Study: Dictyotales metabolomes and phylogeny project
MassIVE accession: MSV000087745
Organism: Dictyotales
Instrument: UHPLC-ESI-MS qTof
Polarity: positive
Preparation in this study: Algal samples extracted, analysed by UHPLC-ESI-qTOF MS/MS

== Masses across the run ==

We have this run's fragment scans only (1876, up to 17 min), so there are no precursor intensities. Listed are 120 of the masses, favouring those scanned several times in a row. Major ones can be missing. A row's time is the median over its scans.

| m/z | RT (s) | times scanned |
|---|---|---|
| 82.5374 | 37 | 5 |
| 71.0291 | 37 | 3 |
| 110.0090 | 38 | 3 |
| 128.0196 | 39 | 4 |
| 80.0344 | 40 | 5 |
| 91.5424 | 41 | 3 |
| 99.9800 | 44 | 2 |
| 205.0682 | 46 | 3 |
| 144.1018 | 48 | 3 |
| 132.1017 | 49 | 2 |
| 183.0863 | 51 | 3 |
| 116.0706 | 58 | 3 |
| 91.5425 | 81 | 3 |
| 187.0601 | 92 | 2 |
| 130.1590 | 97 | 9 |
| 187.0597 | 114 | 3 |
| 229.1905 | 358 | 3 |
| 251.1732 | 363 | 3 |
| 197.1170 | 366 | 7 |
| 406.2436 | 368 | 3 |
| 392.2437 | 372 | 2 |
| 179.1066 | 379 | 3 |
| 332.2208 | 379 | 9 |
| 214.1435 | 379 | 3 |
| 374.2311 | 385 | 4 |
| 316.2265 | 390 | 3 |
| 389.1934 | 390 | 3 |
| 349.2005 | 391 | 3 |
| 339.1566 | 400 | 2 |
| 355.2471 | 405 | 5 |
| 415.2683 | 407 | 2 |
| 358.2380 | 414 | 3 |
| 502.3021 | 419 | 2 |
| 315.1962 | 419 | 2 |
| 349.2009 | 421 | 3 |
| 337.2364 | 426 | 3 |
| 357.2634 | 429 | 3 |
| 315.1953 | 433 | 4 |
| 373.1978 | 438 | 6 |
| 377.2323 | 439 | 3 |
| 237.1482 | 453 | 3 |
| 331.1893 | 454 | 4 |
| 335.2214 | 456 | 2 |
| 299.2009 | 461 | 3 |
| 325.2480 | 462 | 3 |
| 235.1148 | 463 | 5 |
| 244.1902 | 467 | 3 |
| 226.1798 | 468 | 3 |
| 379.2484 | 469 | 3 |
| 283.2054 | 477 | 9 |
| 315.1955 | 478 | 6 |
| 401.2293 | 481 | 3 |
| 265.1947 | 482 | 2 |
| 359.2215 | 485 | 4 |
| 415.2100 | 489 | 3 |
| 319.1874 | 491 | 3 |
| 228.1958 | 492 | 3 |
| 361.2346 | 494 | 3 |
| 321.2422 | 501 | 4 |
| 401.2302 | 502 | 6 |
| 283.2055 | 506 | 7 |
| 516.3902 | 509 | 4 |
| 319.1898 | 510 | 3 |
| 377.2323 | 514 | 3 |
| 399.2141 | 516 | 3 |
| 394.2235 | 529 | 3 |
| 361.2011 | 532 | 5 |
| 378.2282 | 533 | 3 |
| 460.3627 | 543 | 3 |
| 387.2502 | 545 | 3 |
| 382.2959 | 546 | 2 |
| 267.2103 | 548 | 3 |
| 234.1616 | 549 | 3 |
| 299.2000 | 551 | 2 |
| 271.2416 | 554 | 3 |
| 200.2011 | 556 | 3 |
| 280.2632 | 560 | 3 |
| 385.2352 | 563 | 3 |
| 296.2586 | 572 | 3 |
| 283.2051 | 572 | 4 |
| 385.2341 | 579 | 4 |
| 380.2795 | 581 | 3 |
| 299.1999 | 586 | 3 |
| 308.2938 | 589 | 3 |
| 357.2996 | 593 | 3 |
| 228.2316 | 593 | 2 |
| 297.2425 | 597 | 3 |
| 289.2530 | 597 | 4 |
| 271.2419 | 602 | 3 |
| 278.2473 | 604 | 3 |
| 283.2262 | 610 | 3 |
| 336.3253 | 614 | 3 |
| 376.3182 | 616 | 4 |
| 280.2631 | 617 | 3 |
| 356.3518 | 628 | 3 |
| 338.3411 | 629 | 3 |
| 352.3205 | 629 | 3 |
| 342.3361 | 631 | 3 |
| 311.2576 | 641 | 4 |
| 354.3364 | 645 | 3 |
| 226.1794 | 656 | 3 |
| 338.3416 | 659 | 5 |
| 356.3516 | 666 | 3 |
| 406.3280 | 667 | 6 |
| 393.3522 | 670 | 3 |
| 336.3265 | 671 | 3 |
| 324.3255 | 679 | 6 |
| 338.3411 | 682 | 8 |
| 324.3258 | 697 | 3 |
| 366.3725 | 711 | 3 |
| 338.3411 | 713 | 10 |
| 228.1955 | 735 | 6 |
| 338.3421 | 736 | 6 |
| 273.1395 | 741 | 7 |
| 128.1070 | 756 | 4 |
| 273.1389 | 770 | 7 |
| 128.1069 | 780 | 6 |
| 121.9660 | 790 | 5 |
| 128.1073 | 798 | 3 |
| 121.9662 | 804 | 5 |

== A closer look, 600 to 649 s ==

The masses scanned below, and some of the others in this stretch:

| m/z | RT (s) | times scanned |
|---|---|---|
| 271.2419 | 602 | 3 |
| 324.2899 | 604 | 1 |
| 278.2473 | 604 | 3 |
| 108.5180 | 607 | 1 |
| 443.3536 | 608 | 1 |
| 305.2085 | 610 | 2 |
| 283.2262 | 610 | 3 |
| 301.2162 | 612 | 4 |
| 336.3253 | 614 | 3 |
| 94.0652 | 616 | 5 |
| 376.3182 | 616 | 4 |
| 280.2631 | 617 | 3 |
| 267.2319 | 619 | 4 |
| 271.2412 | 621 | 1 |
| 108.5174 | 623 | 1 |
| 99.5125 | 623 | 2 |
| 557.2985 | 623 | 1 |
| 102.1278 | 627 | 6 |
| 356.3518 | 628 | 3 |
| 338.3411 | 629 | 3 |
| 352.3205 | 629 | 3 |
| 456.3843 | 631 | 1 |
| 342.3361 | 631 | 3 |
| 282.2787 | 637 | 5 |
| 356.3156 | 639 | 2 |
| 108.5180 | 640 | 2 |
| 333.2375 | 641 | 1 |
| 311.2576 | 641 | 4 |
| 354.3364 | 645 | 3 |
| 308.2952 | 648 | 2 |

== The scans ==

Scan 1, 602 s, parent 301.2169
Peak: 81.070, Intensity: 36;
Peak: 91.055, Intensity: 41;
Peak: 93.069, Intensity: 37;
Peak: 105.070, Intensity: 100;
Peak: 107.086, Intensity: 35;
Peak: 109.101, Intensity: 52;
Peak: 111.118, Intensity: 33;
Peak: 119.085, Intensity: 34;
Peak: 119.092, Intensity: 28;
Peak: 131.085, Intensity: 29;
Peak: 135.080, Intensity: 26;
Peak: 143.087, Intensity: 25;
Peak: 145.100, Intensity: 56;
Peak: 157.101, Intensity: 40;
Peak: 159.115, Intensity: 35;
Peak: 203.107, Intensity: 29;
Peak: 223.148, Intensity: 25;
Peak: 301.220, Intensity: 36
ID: Tentative composition C20H29O2+.

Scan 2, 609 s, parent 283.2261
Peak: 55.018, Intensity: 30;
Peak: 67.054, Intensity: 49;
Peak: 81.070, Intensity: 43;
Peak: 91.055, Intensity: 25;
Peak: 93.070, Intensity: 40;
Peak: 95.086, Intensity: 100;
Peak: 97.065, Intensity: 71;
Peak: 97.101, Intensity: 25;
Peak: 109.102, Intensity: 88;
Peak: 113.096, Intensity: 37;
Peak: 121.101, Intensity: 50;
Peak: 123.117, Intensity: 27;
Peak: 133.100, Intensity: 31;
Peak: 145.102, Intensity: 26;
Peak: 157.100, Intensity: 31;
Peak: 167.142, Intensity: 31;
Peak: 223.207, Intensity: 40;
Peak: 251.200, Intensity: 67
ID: Composition C17H31O3+; not identified further.
Assigned peaks: 251.200 = C16H27O2+ (loss of CH4O); 223.207 = C15H27O+ (loss of C2H4O2); 167.142 = C11H19O+; 145.102 = C11H13+; 133.100 = C10H13+; 123.117 = C9H15+; 121.101 = C9H13+; 113.096 = C7H13O+; 97.101 = C7H13+; 97.065 = C6H9O+; 95.086 = C7H11+; 93.070 = C7H9+; 91.055 = C7H7+; 81.070 = C6H9+; 67.054 = C5H7+; 55.018 = C3H3O+

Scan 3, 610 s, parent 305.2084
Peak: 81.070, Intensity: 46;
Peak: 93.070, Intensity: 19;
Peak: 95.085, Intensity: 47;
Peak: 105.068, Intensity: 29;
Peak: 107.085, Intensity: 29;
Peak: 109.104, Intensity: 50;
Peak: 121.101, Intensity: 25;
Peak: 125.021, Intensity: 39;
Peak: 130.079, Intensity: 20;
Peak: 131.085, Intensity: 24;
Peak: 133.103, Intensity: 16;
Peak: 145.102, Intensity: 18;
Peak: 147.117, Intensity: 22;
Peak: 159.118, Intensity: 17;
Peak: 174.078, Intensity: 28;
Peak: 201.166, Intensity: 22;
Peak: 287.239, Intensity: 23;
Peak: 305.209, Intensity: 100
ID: Composition C17H30NaO3+; not identified further. Another ion of the same compound would help confirm this.
Assigned peaks: 305.209 = C17H30NaO3+ (precursor); 147.117 = C11H15+; 145.102 = C11H13+; 131.085 = C10H11+; 125.021 = C4H6NaO3+; 121.101 = C9H13+; 107.085 = C8H11+; 95.085 = C7H11+; 93.070 = C7H9+; 81.070 = C6H9+

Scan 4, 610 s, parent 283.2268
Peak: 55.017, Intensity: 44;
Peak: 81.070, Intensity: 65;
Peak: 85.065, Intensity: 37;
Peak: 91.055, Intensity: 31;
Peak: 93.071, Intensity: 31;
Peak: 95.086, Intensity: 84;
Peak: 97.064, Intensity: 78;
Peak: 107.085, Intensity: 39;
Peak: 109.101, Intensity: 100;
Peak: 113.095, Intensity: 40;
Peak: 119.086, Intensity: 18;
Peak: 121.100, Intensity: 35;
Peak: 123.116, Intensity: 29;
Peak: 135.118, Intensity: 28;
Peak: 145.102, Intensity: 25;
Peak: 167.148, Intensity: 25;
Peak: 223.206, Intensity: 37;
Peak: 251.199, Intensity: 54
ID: Composition C17H31O3+; not identified further.
Assigned peaks: 251.199 = C16H27O2+ (loss of CH4O); 223.206 = C15H27O+ (loss of C2H4O2); 123.116 = C9H15+; 121.100 = C9H13+; 119.086 = C9H11+; 113.095 = C7H13O+; 109.101 = C8H13+; 107.085 = C8H11+; 97.064 = C6H9O+; 95.086 = C7H11+; 91.055 = C7H7+; 85.065 = C5H9O+; 81.070 = C6H9+; 55.017 = C3H3O+

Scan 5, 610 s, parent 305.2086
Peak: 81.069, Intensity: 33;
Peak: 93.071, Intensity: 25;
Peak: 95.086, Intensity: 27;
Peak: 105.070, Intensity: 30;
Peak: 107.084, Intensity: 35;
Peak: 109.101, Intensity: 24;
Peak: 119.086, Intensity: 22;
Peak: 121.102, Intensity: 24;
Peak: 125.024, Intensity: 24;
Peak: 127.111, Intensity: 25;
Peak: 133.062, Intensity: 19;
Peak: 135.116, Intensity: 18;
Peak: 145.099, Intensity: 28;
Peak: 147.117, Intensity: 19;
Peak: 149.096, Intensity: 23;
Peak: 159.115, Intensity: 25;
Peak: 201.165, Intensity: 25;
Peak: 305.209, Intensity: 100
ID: Composition C17H30NaO3+; not identified further. Another ion of the same compound would help confirm this.
Assigned peaks: 305.209 = C17H30NaO3+ (precursor); 201.165 = C15H21+; 149.096 = C10H13O+; 147.117 = C11H15+; 135.116 = C10H15+; 133.062 = C7H10NaO+; 127.111 = C8H15O+; 121.102 = C9H13+; 119.086 = C9H11+; 109.101 = C8H13+; 105.070 = C8H9+; 95.086 = C7H11+; 93.071 = C7H9+; 81.069 = C6H9+

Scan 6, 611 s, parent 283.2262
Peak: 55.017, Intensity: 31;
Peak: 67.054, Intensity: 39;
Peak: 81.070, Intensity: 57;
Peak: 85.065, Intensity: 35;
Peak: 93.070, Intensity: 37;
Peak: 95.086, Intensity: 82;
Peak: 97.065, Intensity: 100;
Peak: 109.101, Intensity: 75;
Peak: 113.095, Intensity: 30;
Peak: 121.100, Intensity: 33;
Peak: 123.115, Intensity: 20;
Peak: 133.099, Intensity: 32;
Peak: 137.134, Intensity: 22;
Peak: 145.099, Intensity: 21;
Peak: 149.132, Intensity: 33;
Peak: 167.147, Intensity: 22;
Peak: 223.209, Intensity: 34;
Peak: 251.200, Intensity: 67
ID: Composition C17H31O3+; not identified further.
Assigned peaks: 251.200 = C16H27O2+ (loss of CH4O); 149.132 = C11H17+; 121.100 = C9H13+; 113.095 = C7H13O+; 109.101 = C8H13+; 97.065 = C6H9O+; 95.086 = C7H11+; 93.070 = C7H9+; 85.065 = C5H9O+; 81.070 = C6H9+; 67.054 = C5H7+; 55.017 = C3H3O+

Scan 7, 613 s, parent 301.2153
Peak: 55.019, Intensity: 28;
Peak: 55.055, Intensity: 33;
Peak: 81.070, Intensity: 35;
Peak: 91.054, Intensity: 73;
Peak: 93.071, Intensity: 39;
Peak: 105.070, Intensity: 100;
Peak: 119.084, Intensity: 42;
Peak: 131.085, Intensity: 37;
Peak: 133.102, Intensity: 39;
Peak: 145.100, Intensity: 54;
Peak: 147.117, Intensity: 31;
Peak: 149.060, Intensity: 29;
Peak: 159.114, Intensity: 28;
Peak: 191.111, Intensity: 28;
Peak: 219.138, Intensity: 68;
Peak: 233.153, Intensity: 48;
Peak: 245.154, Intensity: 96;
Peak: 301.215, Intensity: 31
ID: Composition C20H29O2+; not identified further.
Assigned peaks: 301.215 = C20H29O2+ (precursor); 245.154 = C16H21O2+ (loss of C4H8); 233.153 = C15H21O2+ (loss of C5H8); 219.138 = C14H19O2+ (loss of C6H10); 149.060 = C9H9O2+; 147.117 = C11H15+; 133.102 = C10H13+; 131.085 = C10H11+; 105.070 = C8H9+; 93.071 = C7H9+; 91.054 = C7H7+; 81.070 = C6H9+; 55.055 = C4H7+; 55.019 = C3H3O+

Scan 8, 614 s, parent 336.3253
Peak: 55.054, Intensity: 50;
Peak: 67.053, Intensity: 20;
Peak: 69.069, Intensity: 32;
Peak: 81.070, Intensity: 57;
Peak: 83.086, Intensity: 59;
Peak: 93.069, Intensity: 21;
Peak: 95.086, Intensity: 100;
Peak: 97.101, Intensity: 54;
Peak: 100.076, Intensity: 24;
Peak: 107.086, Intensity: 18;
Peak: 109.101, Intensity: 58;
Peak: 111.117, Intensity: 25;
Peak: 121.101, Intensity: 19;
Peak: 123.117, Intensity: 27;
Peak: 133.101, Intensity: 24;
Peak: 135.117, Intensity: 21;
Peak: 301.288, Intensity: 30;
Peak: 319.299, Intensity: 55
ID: Ion C22H42NO+, likely [M+H]+ of C22H41NO; structure open.
Assigned peaks: 319.299 = C22H39O+ (loss of NH3); 301.288 = C22H37+ (loss of H2O + NH3); 135.117 = C10H15+; 133.101 = C10H13+; 123.117 = C9H15+; 121.101 = C9H13+; 111.117 = C8H15+; 109.101 = C8H13+; 107.086 = C8H11+; 100.076 = C5H10NO+; 97.101 = C7H13+; 95.086 = C7H11+; 93.069 = C7H9+; 83.086 = C6H11+; 81.070 = C6H9+; 69.069 = C5H9+; 67.053 = C5H7+; 55.054 = C4H7+

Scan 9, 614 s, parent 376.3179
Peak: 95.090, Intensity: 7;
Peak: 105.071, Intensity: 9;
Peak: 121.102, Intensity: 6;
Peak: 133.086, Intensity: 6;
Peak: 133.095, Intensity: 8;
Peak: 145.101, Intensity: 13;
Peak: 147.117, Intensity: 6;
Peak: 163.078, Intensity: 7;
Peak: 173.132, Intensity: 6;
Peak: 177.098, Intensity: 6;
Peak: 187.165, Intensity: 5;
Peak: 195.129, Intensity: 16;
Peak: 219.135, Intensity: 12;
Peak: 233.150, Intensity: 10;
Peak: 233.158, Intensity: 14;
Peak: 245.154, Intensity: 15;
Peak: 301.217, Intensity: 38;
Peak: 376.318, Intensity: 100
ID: Small ions: 173.132 C13H17+, 147.117 C11H15+, 145.101 C11H13+, 121.102 C9H13+. No formula scored well. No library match.

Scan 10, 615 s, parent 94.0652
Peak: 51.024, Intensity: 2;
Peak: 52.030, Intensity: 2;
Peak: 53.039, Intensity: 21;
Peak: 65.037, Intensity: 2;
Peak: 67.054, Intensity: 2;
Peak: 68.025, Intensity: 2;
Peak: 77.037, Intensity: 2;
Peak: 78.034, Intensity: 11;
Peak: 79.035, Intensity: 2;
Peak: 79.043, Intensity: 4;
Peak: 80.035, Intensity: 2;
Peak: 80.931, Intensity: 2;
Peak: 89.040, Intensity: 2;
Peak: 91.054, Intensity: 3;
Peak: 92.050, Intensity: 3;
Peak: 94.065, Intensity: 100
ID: Composition C6H8N+; not identified further. A better scan would help confirm this.
Assigned peaks: 94.065 = C6H8N+ (precursor); 78.034 = C5H4N+ (loss of CH4); 67.054 = C5H7+ (loss of HCN); 53.039 = C4H5+ (loss of C2H3N)

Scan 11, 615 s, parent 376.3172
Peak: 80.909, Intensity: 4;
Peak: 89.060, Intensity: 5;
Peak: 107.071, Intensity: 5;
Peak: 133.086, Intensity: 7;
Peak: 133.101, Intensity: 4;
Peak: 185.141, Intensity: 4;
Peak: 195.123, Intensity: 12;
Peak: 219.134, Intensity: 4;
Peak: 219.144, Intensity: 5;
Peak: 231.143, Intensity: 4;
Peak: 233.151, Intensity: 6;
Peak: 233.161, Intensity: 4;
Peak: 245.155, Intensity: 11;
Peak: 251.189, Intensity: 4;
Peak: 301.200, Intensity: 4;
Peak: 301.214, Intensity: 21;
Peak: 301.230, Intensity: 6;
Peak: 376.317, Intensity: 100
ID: Small ions: 133.101 C10H13+, 133.086 C6H13O3+, 107.071 C4H11O3+, 89.060 C4H9O2+. No formula scored well. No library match.

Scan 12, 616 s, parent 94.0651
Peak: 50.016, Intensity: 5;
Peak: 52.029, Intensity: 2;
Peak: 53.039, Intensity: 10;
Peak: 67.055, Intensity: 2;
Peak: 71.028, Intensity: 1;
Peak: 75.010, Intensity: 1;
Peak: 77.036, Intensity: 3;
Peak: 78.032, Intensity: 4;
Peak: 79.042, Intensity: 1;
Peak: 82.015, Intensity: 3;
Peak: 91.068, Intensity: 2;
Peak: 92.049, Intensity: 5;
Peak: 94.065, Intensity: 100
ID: Composition C6H8N+; not identified further. A better scan would help confirm this.

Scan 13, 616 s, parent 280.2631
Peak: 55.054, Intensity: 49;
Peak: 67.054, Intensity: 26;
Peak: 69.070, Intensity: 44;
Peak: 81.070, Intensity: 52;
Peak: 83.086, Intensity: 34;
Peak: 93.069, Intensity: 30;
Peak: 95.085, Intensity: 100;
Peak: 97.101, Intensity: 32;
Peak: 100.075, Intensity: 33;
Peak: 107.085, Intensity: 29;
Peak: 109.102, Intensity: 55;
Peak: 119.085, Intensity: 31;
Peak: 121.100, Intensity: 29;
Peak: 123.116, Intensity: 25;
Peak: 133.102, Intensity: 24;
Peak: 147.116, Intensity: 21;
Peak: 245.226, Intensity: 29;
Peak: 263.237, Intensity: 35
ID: A weak lead: FA 18:2 amide, C18H33NO, [M+H]+.
Assigned peaks: 263.237 = C18H31O+ (loss of NH3); 245.226 = C18H29+ (loss of H2O + NH3); 147.116 = C11H15+; 133.102 = C10H13+; 123.116 = C9H15+; 119.085 = C9H11+; 109.102 = C8H13+; 107.085 = C8H11+; 100.075 = C5H10NO+; 97.101 = C7H13+; 95.085 = C7H11+; 93.069 = C7H9+; 83.086 = C6H11+; 81.070 = C6H9+; 69.070 = C5H9+; 67.054 = C5H7+; 55.054 = C4H7+

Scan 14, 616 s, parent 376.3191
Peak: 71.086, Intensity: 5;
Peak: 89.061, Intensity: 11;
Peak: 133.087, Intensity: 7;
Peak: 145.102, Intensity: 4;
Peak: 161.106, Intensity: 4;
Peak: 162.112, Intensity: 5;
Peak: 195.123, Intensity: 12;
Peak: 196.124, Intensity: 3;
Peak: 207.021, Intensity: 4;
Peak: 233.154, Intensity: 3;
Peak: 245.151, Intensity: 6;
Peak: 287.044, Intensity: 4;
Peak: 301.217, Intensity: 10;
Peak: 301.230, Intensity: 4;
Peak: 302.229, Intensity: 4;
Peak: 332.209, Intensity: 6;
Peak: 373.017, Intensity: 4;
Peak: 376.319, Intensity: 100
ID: Small ions: 145.102 C11H13+, 89.061 C4H9O2+, 71.086 C5H11+. No formula scored well. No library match.

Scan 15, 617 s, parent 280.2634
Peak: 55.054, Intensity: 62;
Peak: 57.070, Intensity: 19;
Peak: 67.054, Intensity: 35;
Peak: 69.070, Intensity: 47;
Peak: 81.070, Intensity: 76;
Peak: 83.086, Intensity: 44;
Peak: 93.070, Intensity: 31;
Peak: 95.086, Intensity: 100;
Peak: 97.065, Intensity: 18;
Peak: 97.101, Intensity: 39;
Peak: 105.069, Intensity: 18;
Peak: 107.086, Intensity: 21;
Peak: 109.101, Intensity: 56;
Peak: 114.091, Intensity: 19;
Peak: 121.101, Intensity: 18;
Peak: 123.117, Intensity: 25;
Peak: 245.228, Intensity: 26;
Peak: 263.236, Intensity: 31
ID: A weak lead: FA 18:2 amide, C18H33NO, [M+H]+.
Assigned peaks: 263.236 = C18H31O+ (loss of NH3); 245.228 = C18H29+ (loss of H2O + NH3); 123.117 = C9H15+; 121.101 = C9H13+; 114.091 = C6H12NO+; 109.101 = C8H13+; 107.086 = C8H11+; 105.069 = C8H9+; 97.101 = C7H13+; 97.065 = C6H9O+; 95.086 = C7H11+; 93.070 = C7H9+; 83.086 = C6H11+; 81.070 = C6H9+; 69.070 = C5H9+; 67.054 = C5H7+; 57.070 = C4H9+; 55.054 = C4H7+

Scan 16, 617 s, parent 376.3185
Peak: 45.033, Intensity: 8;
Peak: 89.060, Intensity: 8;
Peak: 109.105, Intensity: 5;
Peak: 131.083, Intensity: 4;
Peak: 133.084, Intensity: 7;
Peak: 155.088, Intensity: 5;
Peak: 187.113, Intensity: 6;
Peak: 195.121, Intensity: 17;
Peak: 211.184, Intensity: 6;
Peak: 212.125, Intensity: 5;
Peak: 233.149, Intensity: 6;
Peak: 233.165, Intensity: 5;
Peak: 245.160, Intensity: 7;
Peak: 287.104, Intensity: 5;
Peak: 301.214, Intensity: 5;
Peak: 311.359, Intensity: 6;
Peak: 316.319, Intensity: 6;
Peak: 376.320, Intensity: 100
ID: Small ions: 89.060 C4H9O2+, 45.033 C2H5O+. No formula scored well. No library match.

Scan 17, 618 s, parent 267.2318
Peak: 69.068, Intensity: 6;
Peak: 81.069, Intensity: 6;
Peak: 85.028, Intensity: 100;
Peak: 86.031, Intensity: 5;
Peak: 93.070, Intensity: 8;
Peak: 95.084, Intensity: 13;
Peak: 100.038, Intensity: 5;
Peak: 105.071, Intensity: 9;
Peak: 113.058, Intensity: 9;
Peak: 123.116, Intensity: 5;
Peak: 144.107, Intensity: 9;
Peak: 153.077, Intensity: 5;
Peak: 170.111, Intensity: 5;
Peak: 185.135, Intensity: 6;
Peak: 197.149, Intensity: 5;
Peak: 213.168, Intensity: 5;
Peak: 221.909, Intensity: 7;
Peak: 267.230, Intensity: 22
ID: Tentative composition C17H31O2+.
Possible structures for C17H30O2 [M+H]+ (probability): Hydroprene, CCOC(=O)C=C(C)C=CCC(C)CCCC(C)C 46%; CC1(C)CCCC2(C)C1C(O)CC1(C)OCCCC12 5%; not listed 49%
Assigned peaks: 267.230 = C17H31O2+ (precursor); 105.071 = C8H9+; 93.070 = C7H9+; 85.028 = C4H5O2+

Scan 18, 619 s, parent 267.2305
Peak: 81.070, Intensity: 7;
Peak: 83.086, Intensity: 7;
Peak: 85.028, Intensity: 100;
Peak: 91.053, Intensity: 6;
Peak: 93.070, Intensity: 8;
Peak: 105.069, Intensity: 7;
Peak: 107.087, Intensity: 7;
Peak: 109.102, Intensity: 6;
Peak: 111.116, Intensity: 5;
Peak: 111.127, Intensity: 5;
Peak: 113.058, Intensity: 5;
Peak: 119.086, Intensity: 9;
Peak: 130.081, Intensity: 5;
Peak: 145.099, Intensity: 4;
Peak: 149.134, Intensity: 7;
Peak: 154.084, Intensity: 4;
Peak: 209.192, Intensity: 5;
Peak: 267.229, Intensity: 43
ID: Tentative composition C17H31O2+.
Possible structures for C17H30O2 [M+H]+ (probability): Hydroprene, CCOC(=O)C=C(C)C=CCC(C)CCCC(C)C 24%; 13-hydroxy-5,9,13-trimethyltetradeca-4,6-dien-3-one, CCC(=O)C=C(C)C=CCC(C)CCCC(C)(C)O 4%; not listed 72%
Assigned peaks: 267.229 = C17H31O2+ (precursor); 119.086 = C9H11+; 111.116 = C8H15+; 105.069 = C8H9+; 93.070 = C7H9+; 85.028 = C4H5O2+; 83.086 = C6H11+; 81.070 = C6H9+

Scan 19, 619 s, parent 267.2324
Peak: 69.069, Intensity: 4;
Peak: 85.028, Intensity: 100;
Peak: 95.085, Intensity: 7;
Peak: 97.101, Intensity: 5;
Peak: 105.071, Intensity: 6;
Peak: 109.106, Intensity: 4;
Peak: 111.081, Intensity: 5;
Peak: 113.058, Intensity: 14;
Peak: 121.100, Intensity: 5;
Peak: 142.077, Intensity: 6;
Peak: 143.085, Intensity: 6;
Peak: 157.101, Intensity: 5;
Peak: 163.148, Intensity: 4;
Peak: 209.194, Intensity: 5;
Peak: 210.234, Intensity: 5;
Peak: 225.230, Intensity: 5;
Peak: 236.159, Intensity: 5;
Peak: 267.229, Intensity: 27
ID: Tentative composition C17H31O2+. A better scan would help confirm this.
Possible structures for C17H30O2 [M+H]+ (probability): Hydroprene, CCOC(=O)C=C(C)C=CCC(C)CCCC(C)C 17%; 13-hydroxy-5,9,13-trimethyltetradeca-4,6-dien-3-one, CCC(=O)C=C(C)C=CCC(C)CCCC(C)(C)O 3%; not listed 80%
Assigned peaks: 163.148 = C12H19+; 111.081 = C7H11O+; 97.101 = C7H13+; 95.085 = C7H11+; 85.028 = C4H5O2+

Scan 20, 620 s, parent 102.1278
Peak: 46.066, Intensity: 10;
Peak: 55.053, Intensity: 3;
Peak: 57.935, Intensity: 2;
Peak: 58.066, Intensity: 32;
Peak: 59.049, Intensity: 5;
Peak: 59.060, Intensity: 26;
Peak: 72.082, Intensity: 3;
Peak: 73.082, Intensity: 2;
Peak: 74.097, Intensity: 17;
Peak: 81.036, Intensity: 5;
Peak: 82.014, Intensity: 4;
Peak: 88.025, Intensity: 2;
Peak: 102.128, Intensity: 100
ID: [M+H]+ of C6H15N; best candidate, uncertain: Triethylamine, CCN(CC)CC. A better scan would help confirm this.
Possible structures for C6H15N [M+H]+ (probability): Triethylamine, CCN(CC)CC 63%; not listed 37%
Assigned peaks: 102.128 = C6H16N+ (precursor); 74.097 = C4H12N+ (loss of C2H4); 58.066 = C3H8N+ (loss of C3H8); 55.053 = C4H7+; 46.066 = C2H8N+ (loss of C4H8)

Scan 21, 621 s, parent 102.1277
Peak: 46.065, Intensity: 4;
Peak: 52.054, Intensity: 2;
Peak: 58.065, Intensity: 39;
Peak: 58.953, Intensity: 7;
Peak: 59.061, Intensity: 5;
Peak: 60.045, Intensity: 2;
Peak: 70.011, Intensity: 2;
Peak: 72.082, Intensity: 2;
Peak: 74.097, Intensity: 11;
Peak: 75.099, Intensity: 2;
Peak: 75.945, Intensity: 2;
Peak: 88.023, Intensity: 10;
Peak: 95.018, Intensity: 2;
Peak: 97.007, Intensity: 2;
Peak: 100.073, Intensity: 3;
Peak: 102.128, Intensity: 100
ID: [M+H]+ of C6H15N; best candidate, uncertain: Triethylamine, CCN(CC)CC. A better scan would help confirm this.
Possible structures for C6H15N [M+H]+ (probability): Triethylamine, CCN(CC)CC 63%; not listed 37%
Assigned peaks: 102.128 = C6H16N+ (precursor); 74.097 = C4H12N+ (loss of C2H4); 58.065 = C3H8N+ (loss of C3H8); 46.065 = C2H8N+ (loss of C4H8)

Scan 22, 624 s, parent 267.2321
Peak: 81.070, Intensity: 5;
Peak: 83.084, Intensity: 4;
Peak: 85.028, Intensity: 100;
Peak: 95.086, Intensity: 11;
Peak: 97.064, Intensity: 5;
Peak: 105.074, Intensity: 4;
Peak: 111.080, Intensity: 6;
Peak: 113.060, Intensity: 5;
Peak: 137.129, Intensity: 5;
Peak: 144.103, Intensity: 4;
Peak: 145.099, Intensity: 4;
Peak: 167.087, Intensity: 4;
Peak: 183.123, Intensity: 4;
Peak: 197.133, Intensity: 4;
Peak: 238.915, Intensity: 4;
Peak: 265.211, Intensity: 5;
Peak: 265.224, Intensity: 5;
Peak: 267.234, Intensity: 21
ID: Tentative composition C17H31O2+.
Possible structures for C17H30O2 [M+H]+ (probability): Hydroprene, CCOC(=O)C=C(C)C=CCC(C)CCCC(C)C 46%; not listed 54%
Assigned peaks: 267.234 = C17H31O2+ (precursor); 113.060 = C6H9O2+; 111.080 = C7H11O+; 97.064 = C6H9O+; 95.086 = C7H11+; 85.028 = C4H5O2+; 81.070 = C6H9+

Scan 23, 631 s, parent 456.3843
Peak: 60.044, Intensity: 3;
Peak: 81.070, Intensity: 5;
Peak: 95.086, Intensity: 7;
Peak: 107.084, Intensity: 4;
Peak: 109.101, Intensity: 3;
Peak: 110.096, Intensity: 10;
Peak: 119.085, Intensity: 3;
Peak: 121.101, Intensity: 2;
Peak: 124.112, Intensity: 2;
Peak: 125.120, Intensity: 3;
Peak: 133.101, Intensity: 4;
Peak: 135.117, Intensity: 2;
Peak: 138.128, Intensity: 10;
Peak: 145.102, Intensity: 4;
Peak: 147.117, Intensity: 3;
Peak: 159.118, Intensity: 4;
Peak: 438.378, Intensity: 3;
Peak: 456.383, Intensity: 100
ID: Tentative composition C30H50NO2+.
Assigned peaks: 456.383 = C30H50NO2+ (precursor); 159.118 = C12H15+; 147.117 = C11H15+; 145.102 = C11H13+; 138.128 = C9H16N+; 135.117 = C10H15+; 133.101 = C10H13+; 124.112 = C8H14N+; 121.101 = C9H13+; 119.085 = C9H11+; 110.096 = C7H12N+; 109.101 = C8H13+; 95.086 = C7H11+; 81.070 = C6H9+; 60.044 = C2H6NO+

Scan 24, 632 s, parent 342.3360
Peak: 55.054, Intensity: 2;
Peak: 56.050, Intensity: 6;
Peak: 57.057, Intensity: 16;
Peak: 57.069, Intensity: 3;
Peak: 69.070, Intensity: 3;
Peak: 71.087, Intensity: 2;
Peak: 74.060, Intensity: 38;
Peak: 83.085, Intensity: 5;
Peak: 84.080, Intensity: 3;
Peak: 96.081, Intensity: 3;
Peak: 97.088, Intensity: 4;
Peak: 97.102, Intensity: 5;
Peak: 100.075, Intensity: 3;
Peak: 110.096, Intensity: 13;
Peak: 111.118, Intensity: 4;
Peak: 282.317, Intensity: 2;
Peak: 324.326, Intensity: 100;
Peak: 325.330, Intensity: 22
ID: Ion C21H44NO2+, likely [M+H]+ of C21H43NO2; structure open.
Assigned peaks: 324.326 = C21H42NO+ (loss of H2O); 110.096 = C7H12N+; 97.102 = C7H13+; 83.085 = C6H11+; 74.060 = C3H8NO+; 56.050 = C3H6N+

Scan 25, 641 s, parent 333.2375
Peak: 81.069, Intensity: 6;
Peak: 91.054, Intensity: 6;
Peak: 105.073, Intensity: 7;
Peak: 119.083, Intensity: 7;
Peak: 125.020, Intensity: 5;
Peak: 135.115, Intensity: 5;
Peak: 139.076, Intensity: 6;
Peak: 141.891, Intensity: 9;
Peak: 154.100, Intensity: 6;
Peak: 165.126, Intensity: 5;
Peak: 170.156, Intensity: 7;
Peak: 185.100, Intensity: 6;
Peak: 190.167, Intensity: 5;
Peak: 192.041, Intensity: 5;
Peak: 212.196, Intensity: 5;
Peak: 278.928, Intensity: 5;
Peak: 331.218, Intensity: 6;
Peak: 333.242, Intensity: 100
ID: Composition C19H34NaO3+; not identified further. Another ion of the same compound would help confirm this.

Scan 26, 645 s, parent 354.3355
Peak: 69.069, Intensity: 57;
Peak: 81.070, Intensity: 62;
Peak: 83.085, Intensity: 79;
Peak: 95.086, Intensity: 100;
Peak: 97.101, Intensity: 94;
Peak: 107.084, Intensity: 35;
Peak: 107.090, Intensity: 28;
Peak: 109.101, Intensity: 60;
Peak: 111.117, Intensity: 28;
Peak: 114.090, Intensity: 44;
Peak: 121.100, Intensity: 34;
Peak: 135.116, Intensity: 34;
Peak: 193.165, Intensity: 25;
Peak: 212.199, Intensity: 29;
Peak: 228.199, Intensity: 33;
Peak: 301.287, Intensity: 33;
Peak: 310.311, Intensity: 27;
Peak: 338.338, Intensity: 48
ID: Composition C22H44NO2+; not identified further.
Assigned peaks: 310.311 = C20H40NO+ (loss of C2H4O); 301.287 = C22H37+ (loss of 2 H2O + NH3); 135.116 = C10H15+; 121.100 = C9H13+; 111.117 = C8H15+; 109.101 = C8H13+; 97.101 = C7H13+; 95.086 = C7H11+; 83.085 = C6H11+; 81.070 = C6H9+; 69.069 = C5H9+

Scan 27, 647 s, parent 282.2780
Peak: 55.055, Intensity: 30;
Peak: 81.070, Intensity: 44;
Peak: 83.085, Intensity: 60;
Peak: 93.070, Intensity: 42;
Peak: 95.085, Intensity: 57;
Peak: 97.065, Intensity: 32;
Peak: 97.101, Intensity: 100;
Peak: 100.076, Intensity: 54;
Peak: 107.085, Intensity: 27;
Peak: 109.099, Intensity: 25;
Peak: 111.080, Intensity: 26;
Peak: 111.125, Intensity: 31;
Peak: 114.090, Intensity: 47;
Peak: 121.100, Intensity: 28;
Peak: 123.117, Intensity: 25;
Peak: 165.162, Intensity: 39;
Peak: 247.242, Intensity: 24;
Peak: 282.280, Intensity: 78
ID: Composition C18H36NO+; not identified further.
Assigned peaks: 282.280 = C18H36NO+ (precursor); 247.242 = C18H31+ (loss of H2O + NH3); 123.117 = C9H15+; 114.090 = C6H12NO+; 111.080 = C7H11O+; 107.085 = C8H11+; 100.076 = C5H10NO+; 97.101 = C7H13+; 97.065 = C6H9O+; 95.085 = C7H11+; 93.070 = C7H9+; 83.085 = C6H11+; 81.070 = C6H9+; 55.055 = C4H7+

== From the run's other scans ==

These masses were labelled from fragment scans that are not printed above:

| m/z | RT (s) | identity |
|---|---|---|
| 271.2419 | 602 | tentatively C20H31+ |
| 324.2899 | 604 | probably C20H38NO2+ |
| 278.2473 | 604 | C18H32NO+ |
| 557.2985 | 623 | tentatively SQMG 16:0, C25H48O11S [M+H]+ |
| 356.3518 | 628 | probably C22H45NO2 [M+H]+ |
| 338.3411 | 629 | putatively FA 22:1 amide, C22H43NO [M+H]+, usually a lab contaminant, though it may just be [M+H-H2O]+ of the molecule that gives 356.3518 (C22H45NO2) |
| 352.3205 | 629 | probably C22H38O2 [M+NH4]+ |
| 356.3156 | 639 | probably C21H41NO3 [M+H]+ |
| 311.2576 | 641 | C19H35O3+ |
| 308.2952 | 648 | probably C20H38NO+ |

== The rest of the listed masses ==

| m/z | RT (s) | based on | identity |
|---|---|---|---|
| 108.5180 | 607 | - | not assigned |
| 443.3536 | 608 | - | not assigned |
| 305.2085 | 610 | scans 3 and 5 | probably C17H30NaO3+ |
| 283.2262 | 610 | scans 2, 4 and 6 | C17H31O3+ |
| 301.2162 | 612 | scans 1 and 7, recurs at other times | tentatively C20H29O2+ (perhaps background, or a peak's tail) |
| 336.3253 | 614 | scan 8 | probably C22H41NO [M+H]+ |
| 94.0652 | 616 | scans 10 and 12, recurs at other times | probably C6H8N+ (perhaps background, or a peak's tail) |
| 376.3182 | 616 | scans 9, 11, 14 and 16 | not assigned |
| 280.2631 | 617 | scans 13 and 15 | tentatively FA 18:2 amide, C18H33NO [M+H]+ |
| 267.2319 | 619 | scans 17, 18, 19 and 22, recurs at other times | tentatively C17H31O2+ (perhaps background, or a peak's tail) |
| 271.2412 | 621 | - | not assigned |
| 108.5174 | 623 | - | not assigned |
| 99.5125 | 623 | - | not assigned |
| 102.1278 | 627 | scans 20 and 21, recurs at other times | tentatively Triethylamine, C6H15N [M+H]+, usually a lab contaminant (perhaps background, or a peak's tail) |
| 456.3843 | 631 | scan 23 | tentatively C30H50NO2+ |
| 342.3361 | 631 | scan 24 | probably C21H43NO2 [M+H]+ |
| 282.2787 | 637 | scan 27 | C18H36NO+ |
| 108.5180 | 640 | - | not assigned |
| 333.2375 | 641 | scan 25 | probably C19H34NaO3+ |
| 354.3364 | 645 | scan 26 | C22H44NO2+ |